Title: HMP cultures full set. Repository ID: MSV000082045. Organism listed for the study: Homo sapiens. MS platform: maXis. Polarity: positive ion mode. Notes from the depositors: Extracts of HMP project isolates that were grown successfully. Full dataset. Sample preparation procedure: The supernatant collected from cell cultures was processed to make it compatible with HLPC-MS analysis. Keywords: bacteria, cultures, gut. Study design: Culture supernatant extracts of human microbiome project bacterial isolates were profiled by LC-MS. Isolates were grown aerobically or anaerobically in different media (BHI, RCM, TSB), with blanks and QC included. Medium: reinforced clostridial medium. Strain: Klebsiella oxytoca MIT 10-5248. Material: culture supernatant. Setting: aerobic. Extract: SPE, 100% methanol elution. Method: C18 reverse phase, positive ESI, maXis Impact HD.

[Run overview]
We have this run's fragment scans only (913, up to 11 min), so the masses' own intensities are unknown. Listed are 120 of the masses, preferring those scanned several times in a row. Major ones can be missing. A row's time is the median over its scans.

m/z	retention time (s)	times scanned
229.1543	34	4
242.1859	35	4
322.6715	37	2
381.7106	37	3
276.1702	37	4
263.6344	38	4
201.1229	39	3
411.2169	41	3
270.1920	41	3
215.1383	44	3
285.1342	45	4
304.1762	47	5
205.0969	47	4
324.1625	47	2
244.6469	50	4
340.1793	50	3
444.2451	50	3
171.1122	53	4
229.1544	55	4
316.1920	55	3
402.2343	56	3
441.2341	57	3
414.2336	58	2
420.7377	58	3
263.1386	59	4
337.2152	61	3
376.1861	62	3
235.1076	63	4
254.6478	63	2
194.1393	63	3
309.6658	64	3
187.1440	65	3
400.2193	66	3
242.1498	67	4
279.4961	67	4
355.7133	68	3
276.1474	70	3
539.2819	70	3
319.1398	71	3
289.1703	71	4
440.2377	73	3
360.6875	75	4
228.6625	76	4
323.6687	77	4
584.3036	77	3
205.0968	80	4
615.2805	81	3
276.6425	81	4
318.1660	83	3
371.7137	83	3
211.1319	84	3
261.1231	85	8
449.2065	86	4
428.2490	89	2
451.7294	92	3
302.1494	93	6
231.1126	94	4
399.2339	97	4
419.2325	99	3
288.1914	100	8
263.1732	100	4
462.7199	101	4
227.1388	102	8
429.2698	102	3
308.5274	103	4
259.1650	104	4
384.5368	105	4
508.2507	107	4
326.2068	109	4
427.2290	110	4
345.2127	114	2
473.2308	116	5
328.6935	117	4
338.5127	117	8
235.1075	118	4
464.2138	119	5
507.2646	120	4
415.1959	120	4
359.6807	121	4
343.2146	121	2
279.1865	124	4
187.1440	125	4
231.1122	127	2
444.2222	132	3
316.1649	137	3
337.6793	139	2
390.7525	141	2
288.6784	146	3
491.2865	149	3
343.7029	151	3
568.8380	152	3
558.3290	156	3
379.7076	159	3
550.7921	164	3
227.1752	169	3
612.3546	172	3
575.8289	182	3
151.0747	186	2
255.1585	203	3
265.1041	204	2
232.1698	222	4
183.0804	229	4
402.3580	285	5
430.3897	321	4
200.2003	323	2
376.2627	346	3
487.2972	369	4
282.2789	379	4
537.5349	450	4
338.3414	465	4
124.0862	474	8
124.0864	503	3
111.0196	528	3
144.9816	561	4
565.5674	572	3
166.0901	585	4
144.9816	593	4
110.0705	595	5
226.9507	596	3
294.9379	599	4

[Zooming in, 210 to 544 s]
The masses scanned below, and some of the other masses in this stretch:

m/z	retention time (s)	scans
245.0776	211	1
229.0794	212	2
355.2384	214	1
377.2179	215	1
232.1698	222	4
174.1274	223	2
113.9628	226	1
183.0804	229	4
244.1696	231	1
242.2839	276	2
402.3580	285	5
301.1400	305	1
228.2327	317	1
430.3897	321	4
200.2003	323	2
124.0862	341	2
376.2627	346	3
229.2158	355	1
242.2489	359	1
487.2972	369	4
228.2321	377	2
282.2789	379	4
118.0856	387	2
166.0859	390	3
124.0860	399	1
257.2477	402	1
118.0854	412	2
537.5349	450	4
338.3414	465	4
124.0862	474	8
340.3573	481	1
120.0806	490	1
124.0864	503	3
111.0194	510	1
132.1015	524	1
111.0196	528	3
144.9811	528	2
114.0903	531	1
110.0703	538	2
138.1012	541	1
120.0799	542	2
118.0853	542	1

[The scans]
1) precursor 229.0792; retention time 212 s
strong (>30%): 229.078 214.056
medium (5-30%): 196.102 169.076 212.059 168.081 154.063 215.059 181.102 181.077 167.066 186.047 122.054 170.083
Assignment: C13H13N2S+; most likely C13H12N2S as [M+H]+. No structure assigned. This scan alone may not settle the call. Estimated probability 0.75.
Annotated peaks:
168.081: C12H10N+ (loss of CH3NS)
169.076: C11H9N2+ (loss of C2H4S)
214.056: C12H10N2S+•
229.078: precursor

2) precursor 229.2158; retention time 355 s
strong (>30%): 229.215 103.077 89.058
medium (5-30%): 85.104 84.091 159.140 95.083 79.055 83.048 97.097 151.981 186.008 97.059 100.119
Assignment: The ion is C14H29O2+. This scan alone may not settle the call. Much of the strong signal is not assigned to this ion.

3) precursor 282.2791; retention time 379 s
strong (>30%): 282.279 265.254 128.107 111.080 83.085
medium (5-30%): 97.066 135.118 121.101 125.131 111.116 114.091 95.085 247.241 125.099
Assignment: The ion is C18H36NO+.

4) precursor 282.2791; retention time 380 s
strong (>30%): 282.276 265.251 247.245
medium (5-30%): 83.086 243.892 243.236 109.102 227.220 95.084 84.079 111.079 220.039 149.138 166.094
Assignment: The ion is C18H36NO+.

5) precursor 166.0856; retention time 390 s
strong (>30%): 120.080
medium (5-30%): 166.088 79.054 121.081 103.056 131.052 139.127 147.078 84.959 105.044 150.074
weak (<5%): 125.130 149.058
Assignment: Tentatively Phenylalanine, NC(Cc1ccccc1)C(=O)O (C9H11NO2, [M+H]+). This scan alone may not settle the call. Estimated probability 0.66.
Annotated peaks:
79.054: C6H7+ (loss of C3H5NO2)
149.058: C9H9O2+ (loss of NH3)
Candidates for C9H11NO2 [M+H]+, with the chance of each:
Phenylalanine, NC(Cc1ccccc1)C(=O)O 0.66
not listed 0.34

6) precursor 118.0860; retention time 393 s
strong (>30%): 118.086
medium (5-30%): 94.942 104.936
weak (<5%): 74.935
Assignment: The ion is C5H12NO2+.

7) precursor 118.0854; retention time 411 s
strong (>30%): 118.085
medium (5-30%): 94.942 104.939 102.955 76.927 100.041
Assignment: The ion is C5H12NO2+. This scan alone may not settle the call.

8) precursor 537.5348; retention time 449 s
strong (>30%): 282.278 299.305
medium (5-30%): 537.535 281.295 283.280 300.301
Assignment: Tentatively N-[2-(hexadecanoylamino)ethyl]hexadecanamide, CCCCCCCCCCCCCCCC(=O)NCCNC(=O)CCCCCCCCCCCCCCC or a related isomer (C34H68N2O2, [M+H]+). Estimated probability 0.68. Class: Fatty Acyls.
Annotated peaks:
281.295: C18H37N2+
282.278: C18H36NO+
299.305: C18H39N2O+
537.535: precursor

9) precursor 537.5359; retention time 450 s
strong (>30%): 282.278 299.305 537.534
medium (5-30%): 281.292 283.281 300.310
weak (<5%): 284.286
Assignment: Tentatively N-[2-(hexadecanoylamino)ethyl]hexadecanamide, CCCCCCCCCCCCCCCC(=O)NCCNC(=O)CCCCCCCCCCCCCCC or a related isomer (C34H68N2O2, [M+H]+). Estimated probability 0.68. Class: Fatty Acyls.
Annotated peaks:
281.292: C18H37N2+
282.278: C18H36NO+
299.305: C18H39N2O+
537.534: precursor

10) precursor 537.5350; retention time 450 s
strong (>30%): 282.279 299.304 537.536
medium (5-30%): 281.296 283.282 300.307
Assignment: Tentatively N-[2-(hexadecanoylamino)ethyl]hexadecanamide, CCCCCCCCCCCCCCCC(=O)NCCNC(=O)CCCCCCCCCCCCCCC or a related isomer (C34H68N2O2, [M+H]+). Estimated probability 0.63. Class: Fatty Acyls. This scan alone may not settle the call.
Annotated peaks:
282.279: C18H36NO+
299.304: C18H39N2O+
537.536: precursor

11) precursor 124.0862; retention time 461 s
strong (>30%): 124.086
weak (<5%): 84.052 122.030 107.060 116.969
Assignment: Best ion formula, uncertain: C6H10N3+.

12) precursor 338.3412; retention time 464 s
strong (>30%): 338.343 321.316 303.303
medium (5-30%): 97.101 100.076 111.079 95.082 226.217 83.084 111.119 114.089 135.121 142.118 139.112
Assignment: Likely the lipid FA 22:1 amide (C22H43NO, [M+H]+). Estimated probability 0.90.
Annotated peaks:
83.084: C6H11+
97.101: C7H13+
100.076: C5H10NO+
111.079: C7H11O+
139.112: C9H15O+ (loss of C13H29N)
226.217: C14H28NO+ (loss of C8H16)
303.303: C22H39+ (loss of H2O + NH3)
321.316: C22H41O+ (loss of NH3)
338.343: precursor

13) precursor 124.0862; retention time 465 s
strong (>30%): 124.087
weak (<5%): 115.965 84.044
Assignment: Best ion formula, uncertain: C6H10N3+. This scan alone may not settle the call.

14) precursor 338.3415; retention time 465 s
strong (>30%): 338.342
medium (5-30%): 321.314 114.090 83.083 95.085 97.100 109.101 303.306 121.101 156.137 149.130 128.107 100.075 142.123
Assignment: A weak lead: FA 22:1 amide, C22H43NO, [M+H]+. Estimated probability 0.57.
Annotated peaks:
95.085: C7H11+
97.100: C7H13+
100.075: C5H10NO+
109.101: C8H13+
114.090: C6H12NO+
121.101: C9H13+
128.107: C7H14NO+
142.123: C8H16NO+ (loss of C14H28)
156.137: C9H18NO+ (loss of C13H26)
303.306: C22H39+ (loss of H2O + NH3)
321.314: C22H41O+ (loss of NH3)
338.342: precursor

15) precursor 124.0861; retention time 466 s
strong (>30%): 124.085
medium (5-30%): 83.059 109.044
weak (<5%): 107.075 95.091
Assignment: The ion is C6H10N3+. This scan alone may not settle the call.

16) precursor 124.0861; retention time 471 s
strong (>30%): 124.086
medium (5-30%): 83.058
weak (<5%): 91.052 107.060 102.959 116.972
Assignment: Best ion formula, uncertain: C6H10N3+.

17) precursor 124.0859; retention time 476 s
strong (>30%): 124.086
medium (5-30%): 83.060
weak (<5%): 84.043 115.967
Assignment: The ion is C6H10N3+. This scan alone may not settle the call. Estimated probability 0.92.
Annotated peaks:
83.060: C4H7N2+ (loss of C2H3N)
124.086: precursor

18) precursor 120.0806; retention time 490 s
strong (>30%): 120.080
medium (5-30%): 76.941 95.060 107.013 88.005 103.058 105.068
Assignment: Best ion formula, uncertain: C8H10N+. Possibly formed in the source.

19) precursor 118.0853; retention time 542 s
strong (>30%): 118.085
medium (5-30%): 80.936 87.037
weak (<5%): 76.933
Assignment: Best ion formula, uncertain: C5H12NO2+. This scan alone may not settle the call.

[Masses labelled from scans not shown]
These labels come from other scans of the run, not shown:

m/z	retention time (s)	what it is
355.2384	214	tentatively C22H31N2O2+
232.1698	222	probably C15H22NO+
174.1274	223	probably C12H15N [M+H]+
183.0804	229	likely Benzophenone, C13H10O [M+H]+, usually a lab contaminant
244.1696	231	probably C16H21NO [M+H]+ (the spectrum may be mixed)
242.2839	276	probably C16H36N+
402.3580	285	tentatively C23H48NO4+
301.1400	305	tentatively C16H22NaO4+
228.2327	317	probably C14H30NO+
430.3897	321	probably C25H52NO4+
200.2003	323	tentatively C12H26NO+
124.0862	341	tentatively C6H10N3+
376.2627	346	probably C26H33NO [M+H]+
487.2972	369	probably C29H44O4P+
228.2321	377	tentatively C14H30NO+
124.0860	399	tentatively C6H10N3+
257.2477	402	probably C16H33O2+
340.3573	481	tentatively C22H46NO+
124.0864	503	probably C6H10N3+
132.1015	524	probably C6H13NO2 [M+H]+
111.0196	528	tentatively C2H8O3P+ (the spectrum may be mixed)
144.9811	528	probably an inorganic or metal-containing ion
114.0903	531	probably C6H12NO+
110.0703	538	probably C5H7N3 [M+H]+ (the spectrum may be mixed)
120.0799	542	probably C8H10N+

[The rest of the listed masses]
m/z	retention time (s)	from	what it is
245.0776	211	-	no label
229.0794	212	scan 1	probably C13H12N2S [M+H]+
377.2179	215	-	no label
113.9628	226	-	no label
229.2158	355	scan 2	probably C14H29O2+ (the spectrum may be mixed)
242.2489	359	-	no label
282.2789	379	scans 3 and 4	probably C18H36NO+
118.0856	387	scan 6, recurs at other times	probably C5H12NO2+ (perhaps background, or a peak's tail)
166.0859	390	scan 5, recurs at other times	tentatively Phenylalanine, C9H11NO2 [M+H]+ (perhaps background, or a peak's tail)
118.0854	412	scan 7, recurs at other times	probably C5H12NO2+ (perhaps background, or a peak's tail)
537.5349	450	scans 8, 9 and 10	tentatively N-[2-(hexadecanoylamino)ethyl]hexadecanamide or an isomer, C34H68N2O2 [M+H]+, usually a lab contaminant
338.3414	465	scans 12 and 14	likely FA 22:1 amide, C22H43NO [M+H]+, usually a lab contaminant
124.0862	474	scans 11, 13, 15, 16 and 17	tentatively C6H10N3+
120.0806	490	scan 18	tentatively C8H10N+
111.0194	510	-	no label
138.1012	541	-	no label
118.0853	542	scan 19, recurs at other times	tentatively C5H12NO2+ (perhaps background, or a peak's tail)